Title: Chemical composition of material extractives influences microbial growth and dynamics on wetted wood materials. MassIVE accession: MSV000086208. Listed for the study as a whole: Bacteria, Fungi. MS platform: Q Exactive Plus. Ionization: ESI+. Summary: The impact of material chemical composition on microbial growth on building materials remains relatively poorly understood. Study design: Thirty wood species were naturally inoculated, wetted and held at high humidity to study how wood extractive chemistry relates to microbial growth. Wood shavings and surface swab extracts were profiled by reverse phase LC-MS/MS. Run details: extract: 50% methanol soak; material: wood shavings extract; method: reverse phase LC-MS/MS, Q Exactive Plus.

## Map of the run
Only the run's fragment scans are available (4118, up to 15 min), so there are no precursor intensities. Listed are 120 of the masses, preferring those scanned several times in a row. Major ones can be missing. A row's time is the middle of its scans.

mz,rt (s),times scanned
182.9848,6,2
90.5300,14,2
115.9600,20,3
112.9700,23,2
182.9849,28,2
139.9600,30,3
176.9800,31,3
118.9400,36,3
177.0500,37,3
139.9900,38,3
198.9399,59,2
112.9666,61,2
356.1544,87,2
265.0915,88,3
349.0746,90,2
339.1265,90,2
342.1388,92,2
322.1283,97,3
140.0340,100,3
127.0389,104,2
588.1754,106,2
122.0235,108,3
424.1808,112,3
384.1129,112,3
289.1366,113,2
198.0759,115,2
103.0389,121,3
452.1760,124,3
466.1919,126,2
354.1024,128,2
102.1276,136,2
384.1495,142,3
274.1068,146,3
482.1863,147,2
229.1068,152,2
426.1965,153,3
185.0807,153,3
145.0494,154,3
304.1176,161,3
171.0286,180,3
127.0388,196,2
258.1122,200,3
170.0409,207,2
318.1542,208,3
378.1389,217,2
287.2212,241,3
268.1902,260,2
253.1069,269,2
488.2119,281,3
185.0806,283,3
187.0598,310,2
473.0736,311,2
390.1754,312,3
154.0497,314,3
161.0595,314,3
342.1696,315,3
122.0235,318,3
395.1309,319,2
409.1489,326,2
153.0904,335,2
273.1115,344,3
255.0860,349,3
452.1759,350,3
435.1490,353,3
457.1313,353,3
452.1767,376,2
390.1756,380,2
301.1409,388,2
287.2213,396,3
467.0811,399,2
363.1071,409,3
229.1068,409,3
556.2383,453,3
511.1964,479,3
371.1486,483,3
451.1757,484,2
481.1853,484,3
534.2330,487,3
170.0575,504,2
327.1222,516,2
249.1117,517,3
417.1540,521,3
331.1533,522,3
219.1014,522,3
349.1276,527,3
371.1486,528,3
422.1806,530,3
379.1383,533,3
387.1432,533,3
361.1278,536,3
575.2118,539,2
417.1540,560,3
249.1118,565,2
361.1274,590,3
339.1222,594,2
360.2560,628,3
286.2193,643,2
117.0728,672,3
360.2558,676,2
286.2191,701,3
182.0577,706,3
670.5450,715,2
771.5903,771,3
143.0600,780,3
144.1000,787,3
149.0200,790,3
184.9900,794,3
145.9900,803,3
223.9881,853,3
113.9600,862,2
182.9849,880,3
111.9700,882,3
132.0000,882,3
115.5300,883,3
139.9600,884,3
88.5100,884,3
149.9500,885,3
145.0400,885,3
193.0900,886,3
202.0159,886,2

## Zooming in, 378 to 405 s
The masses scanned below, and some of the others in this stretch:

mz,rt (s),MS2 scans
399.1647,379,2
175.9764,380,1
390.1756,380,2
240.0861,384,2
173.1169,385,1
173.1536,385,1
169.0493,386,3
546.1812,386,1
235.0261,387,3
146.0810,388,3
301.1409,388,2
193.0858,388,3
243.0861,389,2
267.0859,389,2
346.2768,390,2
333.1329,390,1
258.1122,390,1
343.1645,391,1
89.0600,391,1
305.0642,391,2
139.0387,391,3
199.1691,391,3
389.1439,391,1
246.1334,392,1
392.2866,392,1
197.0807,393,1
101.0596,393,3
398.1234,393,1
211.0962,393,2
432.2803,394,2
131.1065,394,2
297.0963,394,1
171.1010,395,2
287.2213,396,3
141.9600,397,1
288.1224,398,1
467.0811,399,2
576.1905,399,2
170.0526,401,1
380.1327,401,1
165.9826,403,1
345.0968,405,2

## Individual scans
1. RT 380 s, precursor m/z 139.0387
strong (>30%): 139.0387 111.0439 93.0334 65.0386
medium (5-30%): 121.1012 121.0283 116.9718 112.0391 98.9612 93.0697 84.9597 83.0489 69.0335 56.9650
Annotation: Tentatively 3,4-Dihydroxybenzaldehyde, O=Cc1ccc(O)c(O)c1 (C7H6O3, [M+H]+). Estimated probability 0.60.
Peak assignments: 65.0386: C5H5+ loss of C2H2O3; 69.0335: C4H5O+ loss of C3H2O2; 83.0489: C5H7O+ loss of C2O2; 93.0334: C6H5O+ loss of CH2O2; 111.0439: C6H7O2+ loss of CO; 121.0283: C7H5O2+ loss of H2O; 139.0387: precursor
Structure candidates for C7H6O3 [M+H]+, most likely first: 3,4-Dihydroxybenzaldehyde, O=Cc1ccc(O)c(O)c1: 60%; 2,3-Dihydroxybenzaldehyde, O=Cc1cccc(O)c1O: 6%; 2,5-Dihydroxybenzaldehyde, O=Cc1cc(O)ccc1O: 4%; not listed: 30%

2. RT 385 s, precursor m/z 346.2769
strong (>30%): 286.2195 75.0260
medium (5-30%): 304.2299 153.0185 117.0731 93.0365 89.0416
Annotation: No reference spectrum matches. Formula candidates: C19H40NO2S+, score 0.34. Neutral losses: C3H6 to 304.2299.

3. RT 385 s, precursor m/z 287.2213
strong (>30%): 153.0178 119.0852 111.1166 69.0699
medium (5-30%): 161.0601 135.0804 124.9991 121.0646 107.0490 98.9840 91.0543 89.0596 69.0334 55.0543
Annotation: Likely 2,2,4-Trimethyl-1,3-pentadienol diisobutyrate, CC(C)C(=O)OCC(C)(C)C(OC(=O)C(C)C)C(C)C or a close isomer (C16H30O4, [M+H]+). Estimated probability 0.82.
Peak assignments: 55.0543: C4H7+; 69.0334: C4H5O+; 69.0699: C5H9+; 91.0543: C7H7+; 107.0490: C7H7O+; 111.1166: C8H15+; 119.0852: C9H11+; 121.0646: C8H9O+; 135.0804: C9H11O+
Structure candidates for C16H30O4 [M+H]+, most likely first: 2,2,4-Trimethyl-1,3-pentadienol diisobutyrate, CC(C)C(=O)OCC(C)(C)C(OC(=O)C(C)C)C(C)C: 45%; not listed: 55%

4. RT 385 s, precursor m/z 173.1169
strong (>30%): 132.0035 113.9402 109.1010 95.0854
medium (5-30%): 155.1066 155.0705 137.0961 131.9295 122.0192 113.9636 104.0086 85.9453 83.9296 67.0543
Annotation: Likely formula C9H16O3 ([M+H]+, ion C9H17O3+). This scan alone may not settle the call. Estimated probability 0.89.
Peak assignments: 67.0543: C5H7+; 95.0854: C7H11+ loss of C2H6O3; 109.1010: C8H13+ loss of CH2O2 + H2O; 137.0961: C9H13O+ loss of 2 H2O; 155.1066: C9H15O2+ loss of H2O

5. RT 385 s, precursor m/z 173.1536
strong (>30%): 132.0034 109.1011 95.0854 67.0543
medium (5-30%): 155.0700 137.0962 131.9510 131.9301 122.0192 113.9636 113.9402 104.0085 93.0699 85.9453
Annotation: Likely formula C10H20O2 ([M+H]+, ion C10H21O2+). Much of the strong signal is not assigned to this ion.

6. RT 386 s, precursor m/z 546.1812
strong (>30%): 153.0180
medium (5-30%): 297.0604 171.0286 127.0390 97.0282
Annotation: Likely formula C23H28O14 ([M+NH4]+, ion C23H32NO14+). Estimated probability 0.98.
Peak assignments: 97.0282: C5H5O2+; 127.0390: C6H7O3+; 153.0180: C7H5O4+; 171.0286: C7H7O5+; 297.0604: C13H13O8+
Structure candidates for C23H28O14 [M+NH4]+, most likely first: Debenzoylgalloylpaeoniflorin, CC12CC3(O)OC(O1)C1(CO)C3CC21OC1OC(COC(=O)c2cc(O)c(O)c(O)c2)C(O)C(O)C1O: 19%; COc1cc(C(O)C(CO)OC2OC(COC(=O)c3cc(O)c(O)c(O)c3)C(O)C(O)C2O)ccc1O: 13%; COc1ccc(C(O)C(O)CO)cc1OC1OC(COC(=O)c2cc(O)c(O)c(O)c2)C(O)C(O)C1O: 6%; CC12CC(O)C3CC1(OC1OC(COC(=O)c4cc(O)c(O)c(O)c4)C(O)C(O)C1O)C3(CO)C(=O)O2: 5%; COc1cc(C(O)C(O)CO)ccc1OC1OC(COC(=O)c2cc(O)c(O)c(O)c2)C(O)C(O)C1O (in silico): 4%; not listed: 53%

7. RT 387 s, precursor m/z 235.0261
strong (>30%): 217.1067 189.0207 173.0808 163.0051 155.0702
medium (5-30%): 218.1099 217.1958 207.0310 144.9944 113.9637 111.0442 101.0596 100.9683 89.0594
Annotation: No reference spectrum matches. No formula scored well. Neutral losses: CO to 207.0310, CH2O2 to 189.0207, SO3 to 155.0702. Small ions: 155.0702 C8H11O3+, 111.0442 C6H7O2+, 101.0596 C5H9O2+, 89.0594 C4H9O2+. Often a marker: 89.0594 (polyethylene glycol unit); isomers are possible.

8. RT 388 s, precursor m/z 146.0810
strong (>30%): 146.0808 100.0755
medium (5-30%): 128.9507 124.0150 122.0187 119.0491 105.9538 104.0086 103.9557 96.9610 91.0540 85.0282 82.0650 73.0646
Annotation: Likely formula C6H11NO3 ([M+H]+, ion C6H12NO3+).

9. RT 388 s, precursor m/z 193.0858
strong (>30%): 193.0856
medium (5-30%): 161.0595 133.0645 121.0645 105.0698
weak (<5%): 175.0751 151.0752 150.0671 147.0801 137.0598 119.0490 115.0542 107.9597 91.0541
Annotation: The ion is C11H13O3+. This scan alone may not settle the call. Estimated probability 0.90.
Peak assignments: 91.0541: C7H7+; 105.0698: C8H9+ loss of C3H4O3; 115.0542: C9H7+ loss of C2H6O3; 119.0490: C8H7O+ loss of C3H6O2; 121.0645: C8H9O+ loss of C3H4O2; 133.0645: C9H9O+ loss of C2H4O2; 137.0598: C8H9O2+ loss of C3H4O; 147.0801: C10H11O+ loss of CH2O2; 150.0671: C9H10O2+•; 151.0752: C9H11O2+ loss of C2H2O; 161.0595: C10H9O2+ loss of CH4O; 175.0751: C11H11O2+ loss of H2O; 193.0856: precursor

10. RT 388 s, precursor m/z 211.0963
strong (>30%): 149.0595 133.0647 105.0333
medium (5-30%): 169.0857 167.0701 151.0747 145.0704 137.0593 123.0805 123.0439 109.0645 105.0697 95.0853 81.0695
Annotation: Likely formula C11H14O4 ([M+H]+, ion C11H15O4+). Estimated probability 0.85.
Peak assignments: 81.0695: C6H9+; 95.0853: C7H11+; 105.0333: C7H5O+; 105.0697: C8H9+; 109.0645: C7H9O+; 123.0439: C7H7O2+ loss of C4H8O2; 123.0805: C8H11O+ loss of C3H4O3; 133.0647: C9H9O+ loss of C2H6O3; 137.0593: C8H9O2+ loss of C3H6O2; 149.0595: C9H9O2+ loss of C2H6O2; 151.0747: C9H11O2+ loss of C2H4O2; 167.0701: C9H11O3+ loss of C2H4O; 169.0857: C9H13O3+ loss of C2H2O
Structure candidates for C11H14O4 [M+H]+, most likely first: Sinapyl alcohol, COc1cc(C=CCO)cc(OC)c1O: 15%; COC(=O)C1=COCC2C(CO)=CCC12: 5%; CC=C1COC(OC)C2=C1CCOC2=O: 4%; 2-(2-Hydroxyethoxy)ethyl benzoate, O=C(OCCOCCO)c1ccccc1: 4%; not listed: 72%

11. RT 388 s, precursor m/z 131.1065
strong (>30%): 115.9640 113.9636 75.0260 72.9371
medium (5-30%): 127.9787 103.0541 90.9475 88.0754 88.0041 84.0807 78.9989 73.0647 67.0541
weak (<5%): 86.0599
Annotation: Likely formula C7H14O2 ([M+H]+, ion C7H15O2+). Much of the strong signal is not assigned to this ion.

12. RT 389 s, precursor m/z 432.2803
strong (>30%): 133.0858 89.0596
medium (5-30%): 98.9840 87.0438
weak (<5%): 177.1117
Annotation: Likely Nonaethylene glycol, OCCOCCOCCOCCOCCOCCOCCOCCOCCO (C18H38O10, [M+NH4]+). Estimated probability 0.75.
Peak assignments: 87.0438: C4H7O2+; 89.0596: C4H9O2+ (piece *CCOCCO); 133.0858: C6H13O3+ (piece *CCOCCOCCO); 177.1117: C8H17O4+ (piece *CCOCCOCCOCCO)
Structure candidates for C18H38O10 [M+NH4]+, most likely first: Nonaethylene glycol, OCCOCCOCCOCCOCCOCCOCCOCCOCCO: 75%; not listed: 25%

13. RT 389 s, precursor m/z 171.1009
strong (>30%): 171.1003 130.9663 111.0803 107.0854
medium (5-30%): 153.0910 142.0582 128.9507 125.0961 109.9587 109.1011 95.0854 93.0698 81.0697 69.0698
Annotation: Likely formula C9H14O3 ([M+H]+, ion C9H15O3+). Estimated probability 0.74.
Peak assignments: 69.0698: C5H9+; 81.0697: C6H9+ loss of C3H6O3; 93.0698: C7H9+ loss of C2H6O3; 95.0854: C7H11+ loss of C2H4O3; 107.0854: C8H11+ loss of CH2O2 + H2O; 109.1011: C8H13+ loss of CH2O3; 111.0803: C7H11O+ loss of C2H4O2; 125.0961: C8H13O+ loss of CH2O2; 153.0910: C9H13O2+ loss of H2O; 171.1003: precursor

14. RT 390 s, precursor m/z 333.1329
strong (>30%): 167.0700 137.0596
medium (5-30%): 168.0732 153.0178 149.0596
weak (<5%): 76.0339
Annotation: The ion is C18H21O6+. Estimated probability 1.00.
Peak assignments: 137.0596: C8H9O2+; 149.0596: C9H9O2+; 153.0178: C7H5O4+; 167.0700: C9H11O3+

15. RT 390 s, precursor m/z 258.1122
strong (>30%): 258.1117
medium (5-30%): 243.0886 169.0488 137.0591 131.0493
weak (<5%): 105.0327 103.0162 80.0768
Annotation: Likely formula C15H15NO3 ([M+H]+, ion C15H16NO3+). Estimated probability 0.82.
Peak assignments: 105.0327: C7H5O+; 131.0493: C9H7O+; 137.0591: C8H9O2+; 243.0886: C14H13NO3+•; 258.1117: precursor
Structure candidates for C15H15NO3 [M+H]+, most likely first: N-[(4-hydroxy-3-methoxyphenyl)methyl]benzamide, COc1cc(CNC(=O)c2ccccc2)ccc1O: 48%; N-[2-(3,4-dihydroxyphenyl)ethyl]benzamide, O=C(NCCc1ccc(O)c(O)c1)c1ccccc1 (in silico): 4%; not listed: 48%

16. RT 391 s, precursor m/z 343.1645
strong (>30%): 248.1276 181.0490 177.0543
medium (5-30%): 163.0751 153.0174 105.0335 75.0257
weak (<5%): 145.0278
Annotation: Likely formula C19H22N2O4 ([M+H]+, ion C19H23N2O4+). Estimated probability 0.92.
Peak assignments: 105.0335: C7H5O+; 145.0278: C9H5O2+; 153.0174: C7H5O4+; 163.0751: C10H11O2+; 177.0543: C10H9O3+; 181.0490: C9H9O4+; 248.1276: C14H18NO3+ loss of C5H5NO

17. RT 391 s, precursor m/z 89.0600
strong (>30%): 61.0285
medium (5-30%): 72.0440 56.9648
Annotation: Tentatively Ethyl acetate, CCOC(C)=O or a related isomer (C4H8O2, [M+H]+). Estimated probability 0.51.
Peak assignments: 61.0285: C2H5O2+ loss of C2H4
Structure candidates for C4H8O2 [M+H]+, most likely first: Ethyl acetate, CCOC(C)=O: 42%; not listed: 58%

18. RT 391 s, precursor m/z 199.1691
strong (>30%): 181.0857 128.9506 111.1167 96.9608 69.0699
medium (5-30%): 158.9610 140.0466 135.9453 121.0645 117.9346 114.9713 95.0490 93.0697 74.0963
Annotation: Likely formula C12H22O2 ([M+H]+, ion C12H23O2+). Much of the strong signal is not assigned to this ion.

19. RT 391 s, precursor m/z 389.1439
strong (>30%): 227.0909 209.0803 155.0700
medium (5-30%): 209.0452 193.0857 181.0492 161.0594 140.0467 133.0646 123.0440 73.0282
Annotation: Tentatively COc1cc(C(=O)CCOC2OC(CO)C(O)C(O)C2O)cc(OC)c1O or a related isomer (C17H24O10, [M+H]+). Estimated probability 0.51.
Peak assignments: 73.0282: C3H5O2+; 123.0440: C7H7O2+; 133.0646: C9H9O+; 140.0467: C7H8O3+•; 155.0700: C8H11O3+; 161.0594: C10H9O2+; 181.0492: C9H9O4+; 193.0857: C11H13O3+; 209.0803: C11H13O4+; 227.0909: C11H15O5+
Structure candidates for C17H24O10 [M+H]+, most likely first: COc1cc(C(=O)CCOC2OC(CO)C(O)C(O)C2O)cc(OC)c1O: 21%; not listed: 79%

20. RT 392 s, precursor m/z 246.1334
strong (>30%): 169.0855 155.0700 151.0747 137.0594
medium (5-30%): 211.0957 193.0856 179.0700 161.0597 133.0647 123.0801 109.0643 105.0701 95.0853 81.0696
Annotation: Likely formula C11H16O5 ([M+NH4]+, ion C11H20NO5+). Estimated probability 0.99.
Peak assignments: 81.0696: C6H9+; 95.0853: C7H11+; 105.0701: C8H9+; 109.0643: C7H9O+; 123.0801: C8H11O+; 133.0647: C9H9O+; 137.0594: C8H9O2+; 151.0747: C9H11O2+; 155.0700: C8H11O3+ loss of C3H9NO2; 161.0597: C10H9O2+; 169.0855: C9H13O3+ loss of C2H7NO2; 179.0700: C10H11O3+; 193.0856: C11H13O3+ loss of 2 H2O + NH3; 211.0957: C11H15O4+ loss of H2O + NH3

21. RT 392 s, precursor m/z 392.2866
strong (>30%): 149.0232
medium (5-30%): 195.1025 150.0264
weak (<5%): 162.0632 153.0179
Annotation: Tentative composition C24H39O4+. What was isolated is the M+1 isotope of that ion. Estimated probability 0.76.

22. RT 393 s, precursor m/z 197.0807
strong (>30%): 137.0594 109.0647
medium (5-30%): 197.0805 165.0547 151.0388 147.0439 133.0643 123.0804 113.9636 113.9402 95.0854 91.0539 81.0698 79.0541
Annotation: The ion is C10H13O4+. Estimated probability 1.00.
Peak assignments: 79.0541: C6H7+; 81.0698: C6H9+; 91.0539: C7H7+; 95.0854: C7H11+; 109.0647: C7H9O+ loss of C3H4O3; 123.0804: C8H11O+ loss of C2H2O3; 133.0643: C9H9O+ loss of CH2O2 + H2O; 137.0594: C8H9O2+ loss of C2H4O2; 147.0439: C9H7O2+; 151.0388: C8H7O3+ loss of C2H6O; 165.0547: C9H9O3+ loss of CH4O; 197.0805: precursor

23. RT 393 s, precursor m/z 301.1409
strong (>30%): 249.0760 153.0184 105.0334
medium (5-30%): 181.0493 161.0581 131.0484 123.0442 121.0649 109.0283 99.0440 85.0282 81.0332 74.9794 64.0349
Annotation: Likely formula C16H22O4 ([M+Na]+, ion C16H22NaO4+). Estimated probability 0.76.
Peak assignments: 81.0332: C5H5O+; 85.0282: C4H5O2+; 99.0440: C5H7O2+; 105.0334: C7H5O+; 109.0283: C6H5O2+; 121.0649: C8H9O+; 123.0442: C7H7O2+; 131.0484: C9H7O+; 153.0184: C7H5O4+; 181.0493: C9H9O4+
Structure candidates for C16H22O4 [M+Na]+, most likely first: Dibutyl phthalate, CCCCOC(=O)c1ccccc1C(=O)OCCCC: 8%; 1,6-bis(2-oxocyclopentyl)hexane-1,6-dione, O=C(CCCCC(=O)C1CCCC1=O)C1CCCC1=O: 4%; not listed: 88%

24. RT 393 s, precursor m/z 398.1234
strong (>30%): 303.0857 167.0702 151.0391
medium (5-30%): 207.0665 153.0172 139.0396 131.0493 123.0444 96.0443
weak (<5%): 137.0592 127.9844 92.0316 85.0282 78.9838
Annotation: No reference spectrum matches. No formula scored well. Small ions: 167.0702 C9H11O3+, 123.0444 C7H7O2+, 96.0443 C5H6NO+.

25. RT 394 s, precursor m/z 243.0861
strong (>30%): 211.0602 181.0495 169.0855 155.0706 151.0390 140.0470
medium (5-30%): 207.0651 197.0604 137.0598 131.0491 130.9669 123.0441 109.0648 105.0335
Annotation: Likely formula C11H14O6 ([M+H]+, ion C11H15O6+). Estimated probability 0.97.
Peak assignments: 105.0335: C7H5O+; 109.0648: C7H9O+; 123.0441: C7H7O2+; 131.0491: C9H7O+; 137.0598: C8H9O2+; 140.0470: C7H8O3+•; 151.0390: C8H7O3+ loss of C3H8O3; 155.0706: C8H11O3+ loss of C3H4O3; 169.0855: C9H13O3+ loss of C2H2O3; 181.0495: C9H9O4+ loss of C2H6O2; 207.0651: C11H11O4+ loss of 2 H2O; 211.0602: C10H11O5+ loss of CH4O

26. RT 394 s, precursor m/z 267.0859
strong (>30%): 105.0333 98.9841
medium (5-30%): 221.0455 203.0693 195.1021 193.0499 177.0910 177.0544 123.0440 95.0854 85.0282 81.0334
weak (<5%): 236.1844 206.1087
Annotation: Tentative composition C13H15O6+. This ion alone may not settle the call. Estimated probability 0.60.
Peak assignments: 81.0334: C5H5O+; 85.0282: C4H5O2+; 95.0854: C7H11+; 105.0333: C7H5O+; 123.0440: C7H7O2+; 177.0544: C10H9O3+ loss of C3H6O3; 177.0910: C11H13O2+ loss of C2H2O4; 193.0499: C10H9O4+ loss of C3H6O2; 195.1021: C11H15O3+ loss of C2O3; 203.0693: C12H11O3+ loss of CH2O2 + H2O

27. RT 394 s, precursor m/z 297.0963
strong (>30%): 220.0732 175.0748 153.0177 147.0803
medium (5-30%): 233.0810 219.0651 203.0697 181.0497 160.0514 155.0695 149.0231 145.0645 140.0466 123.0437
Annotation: Tentative composition C14H17O7+. Estimated probability 0.81.
Peak assignments: 123.0437: C7H7O2+; 140.0466: C7H8O3+•; 145.0645: C10H9O+; 147.0803: C10H11O+; 149.0231: C8H5O3+; 153.0177: C7H5O4+; 155.0695: C8H11O3+; 175.0748: C11H11O2+; 181.0497: C9H9O4+; 203.0697: C12H11O3+ loss of C2H6O4; 219.0651: C12H11O4+ loss of C2H6O3; 220.0732: C12H12O4+•; 233.0810: C13H13O4+ loss of CH2O2 + H2O

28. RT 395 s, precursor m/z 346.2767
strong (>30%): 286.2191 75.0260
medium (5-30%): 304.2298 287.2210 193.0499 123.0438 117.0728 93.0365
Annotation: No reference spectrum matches. Formula candidates: C19H40NO2S+, score 0.80. The first would be C19H39NO2S as [M+H]+. If C19H40NO2S+: fragments: 304.2298 C16H34NO2S+, 286.2191 C16H32NOS+, 117.0728 C6H13S+, 93.0365 C3H9OS+, 75.0260 C3H7S+. Neutral losses: C3H6 to 304.2298.

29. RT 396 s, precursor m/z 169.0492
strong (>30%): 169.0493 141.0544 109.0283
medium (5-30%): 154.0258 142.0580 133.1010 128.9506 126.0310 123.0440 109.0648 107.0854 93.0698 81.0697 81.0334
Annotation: Likely formula C8H8O4 ([M+H]+, ion C8H9O4+). Estimated probability 0.98.
Peak assignments: 81.0334: C5H5O+ loss of C3H4O3; 81.0697: C6H9+ loss of C2O4; 109.0283: C6H5O2+ loss of C2H4O2; 123.0440: C7H7O2+ loss of CH2O2; 126.0310: C6H6O3+•; 141.0544: C7H9O3+ loss of CO; 169.0493: precursor
Structure candidates for C8H8O4 [M+H]+, most likely first: 2,6-Dimethoxyquinone, COC1=CC(=O)C=C(OC)C1=O: 16%; 2,5-Dimethoxy-1,4-benzoquinone, COC1=CC(=O)C(OC)=CC1=O: 10%; 4,5-dimethoxycyclohexa-3,5-diene-1,2-dione, COC1=CC(=O)C(=O)C=C1OC: 4%; 3,5-dimethoxycyclohexa-3,5-diene-1,2-dione, COC1=CC(=O)C(=O)C(OC)=C1: 4%; not listed: 66%

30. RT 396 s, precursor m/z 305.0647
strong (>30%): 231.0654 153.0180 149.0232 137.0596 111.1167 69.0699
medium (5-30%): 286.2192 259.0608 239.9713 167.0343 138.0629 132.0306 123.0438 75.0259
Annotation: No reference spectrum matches. No formula scored well. Neutral losses: C2H2O3 to 231.0654. Small ions: 123.0438 C7H7O2+, 69.0699 C5H9+.

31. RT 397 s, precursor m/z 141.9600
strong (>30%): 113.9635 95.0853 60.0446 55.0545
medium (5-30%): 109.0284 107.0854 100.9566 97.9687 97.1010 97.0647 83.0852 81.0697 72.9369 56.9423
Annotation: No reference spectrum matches. No formula scored well.

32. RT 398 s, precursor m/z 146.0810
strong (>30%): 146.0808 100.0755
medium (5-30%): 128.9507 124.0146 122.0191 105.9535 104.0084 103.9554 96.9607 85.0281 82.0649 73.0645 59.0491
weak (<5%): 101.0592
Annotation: Likely formula C6H11NO3 ([M+H]+, ion C6H12NO3+). Estimated probability 0.93.
Peak assignments: 59.0491: C3H7O+ loss of C3H5NO2; 73.0645: C4H9O+ loss of C2H3NO2; 82.0649: C5H8N+ loss of CH2O2 + H2O; 85.0281: C4H5O2+ loss of C2H7NO; 100.0755: C5H10NO+ loss of CH2O2; 101.0592: C5H9O2+ loss of CH3NO; 146.0808: precursor
Structure candidates for C6H11NO3 [M+H]+, most likely first: CN1CC(O)CC1C(=O)O: 4%; O=C(O)C1CCC(O)CN1: 4%; O=C(O)C1CC(O)CCN1: 3%; not listed: 89%

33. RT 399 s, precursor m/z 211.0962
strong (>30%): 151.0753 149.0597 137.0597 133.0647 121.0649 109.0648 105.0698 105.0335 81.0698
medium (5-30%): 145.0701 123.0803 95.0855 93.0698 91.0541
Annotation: The ion is C11H15O4+. Estimated probability 1.00.
Peak assignments: 81.0698: C6H9+; 91.0541: C7H7+; 93.0698: C7H9+; 95.0855: C7H11+; 105.0335: C7H5O+; 105.0698: C8H9+; 109.0648: C7H9O+; 121.0649: C8H9O+ loss of C3H6O3; 123.0803: C8H11O+ loss of C3H4O3; 133.0647: C9H9O+ loss of C2H6O3; 137.0597: C8H9O2+ loss of C3H6O2; 149.0597: C9H9O2+ loss of C2H6O2; 151.0753: C9H11O2+ loss of C2H4O2

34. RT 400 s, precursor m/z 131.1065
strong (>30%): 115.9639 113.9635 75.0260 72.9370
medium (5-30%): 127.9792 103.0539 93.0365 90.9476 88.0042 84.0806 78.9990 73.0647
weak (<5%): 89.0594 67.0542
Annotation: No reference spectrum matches. No formula scored well. Small ions: 84.0806 C5H10N+, 73.0647 C4H9O+.

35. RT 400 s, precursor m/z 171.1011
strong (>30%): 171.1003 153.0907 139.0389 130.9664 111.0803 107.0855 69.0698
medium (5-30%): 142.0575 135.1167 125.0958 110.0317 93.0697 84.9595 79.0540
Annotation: Likely formula C9H14O3 ([M+H]+, ion C9H15O3+). Estimated probability 0.74.
Peak assignments: 69.0698: C5H9+; 79.0540: C6H7+ loss of C3H8O3; 93.0697: C7H9+ loss of C2H6O3; 107.0855: C8H11+ loss of CH2O2 + H2O; 111.0803: C7H11O+ loss of C2H4O2; 125.0958: C8H13O+ loss of CH2O2; 153.0907: C9H13O2+ loss of H2O; 171.1003: precursor

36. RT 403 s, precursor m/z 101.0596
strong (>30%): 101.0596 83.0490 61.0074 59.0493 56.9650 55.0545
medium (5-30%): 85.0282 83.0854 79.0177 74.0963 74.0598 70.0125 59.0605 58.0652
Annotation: The ion is C5H9O2+. May be an in-source fragment. Estimated probability 1.00.
Peak assignments: 55.0545: C4H7+ loss of CH2O2; 59.0493: C3H7O+ loss of C2H2O; 83.0490: C5H7O+ loss of H2O; 85.0282: C4H5O2+ loss of CH4; 101.0596: precursor

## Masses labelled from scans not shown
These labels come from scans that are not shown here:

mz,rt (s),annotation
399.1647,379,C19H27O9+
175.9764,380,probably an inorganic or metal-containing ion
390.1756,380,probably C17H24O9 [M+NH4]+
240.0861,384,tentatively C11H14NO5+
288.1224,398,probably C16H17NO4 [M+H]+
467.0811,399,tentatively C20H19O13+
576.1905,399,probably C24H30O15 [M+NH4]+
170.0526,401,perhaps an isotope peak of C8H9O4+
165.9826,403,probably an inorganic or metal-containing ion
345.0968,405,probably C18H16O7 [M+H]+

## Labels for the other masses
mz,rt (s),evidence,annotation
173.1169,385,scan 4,probably C9H16O3 [M+H]+
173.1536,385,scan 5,probably C10H20O2 [M+H]+ (the spectrum may be mixed)
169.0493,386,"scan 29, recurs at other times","probably C8H8O4 [M+H]+ (perhaps background, or a peak's tail)"
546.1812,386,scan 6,probably C23H28O14 [M+NH4]+
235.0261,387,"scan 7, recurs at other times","unknown (perhaps background, or a peak's tail)"
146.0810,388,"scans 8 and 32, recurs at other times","probably C6H11NO3 [M+H]+ (perhaps background, or a peak's tail)"
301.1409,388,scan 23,probably C16H22O4 [M+Na]+
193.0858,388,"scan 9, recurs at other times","probably C11H13O3+ (perhaps background, or a peak's tail)"
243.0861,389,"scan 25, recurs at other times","probably C11H14O6 [M+H]+ (perhaps background, or a peak's tail)"
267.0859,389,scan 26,tentatively C13H15O6+
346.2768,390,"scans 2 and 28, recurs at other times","unknown (perhaps background, or a peak's tail)"
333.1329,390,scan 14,C18H21O6+
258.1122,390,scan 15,probably C15H15NO3 [M+H]+
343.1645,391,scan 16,probably C19H22N2O4 [M+H]+
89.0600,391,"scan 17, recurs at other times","tentatively Ethyl acetate or an isomer, C4H8O2 [M+H]+, usually a lab contaminant (perhaps background, or a peak's tail)"
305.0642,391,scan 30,unknown
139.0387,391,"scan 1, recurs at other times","tentatively 3,4-Dihydroxybenzaldehyde, C7H6O3 [M+H]+ (perhaps background, or a peak's tail)"
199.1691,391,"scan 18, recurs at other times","probably C12H22O2 [M+H]+ (the spectrum may be mixed) (perhaps background, or a peak's tail)"
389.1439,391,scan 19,"tentatively COc1cc(C(=O)CCOC2OC(CO)C(O)C(O)C2O)cc(OC)c1O or an isomer, C17H24O10 [M+H]+"
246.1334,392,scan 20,probably C11H16O5 [M+NH4]+
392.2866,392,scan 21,perhaps an isotope peak of C24H39O4+
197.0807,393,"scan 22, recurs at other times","C10H13O4+ (perhaps background, or a peak's tail)"
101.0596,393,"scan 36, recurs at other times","C5H9O2+ (perhaps background, or a peak's tail)"
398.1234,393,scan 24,unknown
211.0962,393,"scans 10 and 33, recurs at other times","probably C11H14O4 [M+H]+ (perhaps background, or a peak's tail)"
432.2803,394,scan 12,"likely Nonaethylene glycol, C18H38O10 [M+NH4]+, usually a lab contaminant"
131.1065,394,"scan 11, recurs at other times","probably C7H14O2 [M+H]+ (the spectrum may be mixed) (perhaps background, or a peak's tail)"
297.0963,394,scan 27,tentatively C14H17O7+
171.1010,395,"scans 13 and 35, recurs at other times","probably C9H14O3 [M+H]+ (perhaps background, or a peak's tail)"
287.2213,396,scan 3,"likely 2,2,4-Trimethyl-1,3-pentadienol diisobutyrate or an isomer, C16H30O4 [M+H]+, usually a lab contaminant"
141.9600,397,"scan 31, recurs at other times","unknown (perhaps background, or a peak's tail)"
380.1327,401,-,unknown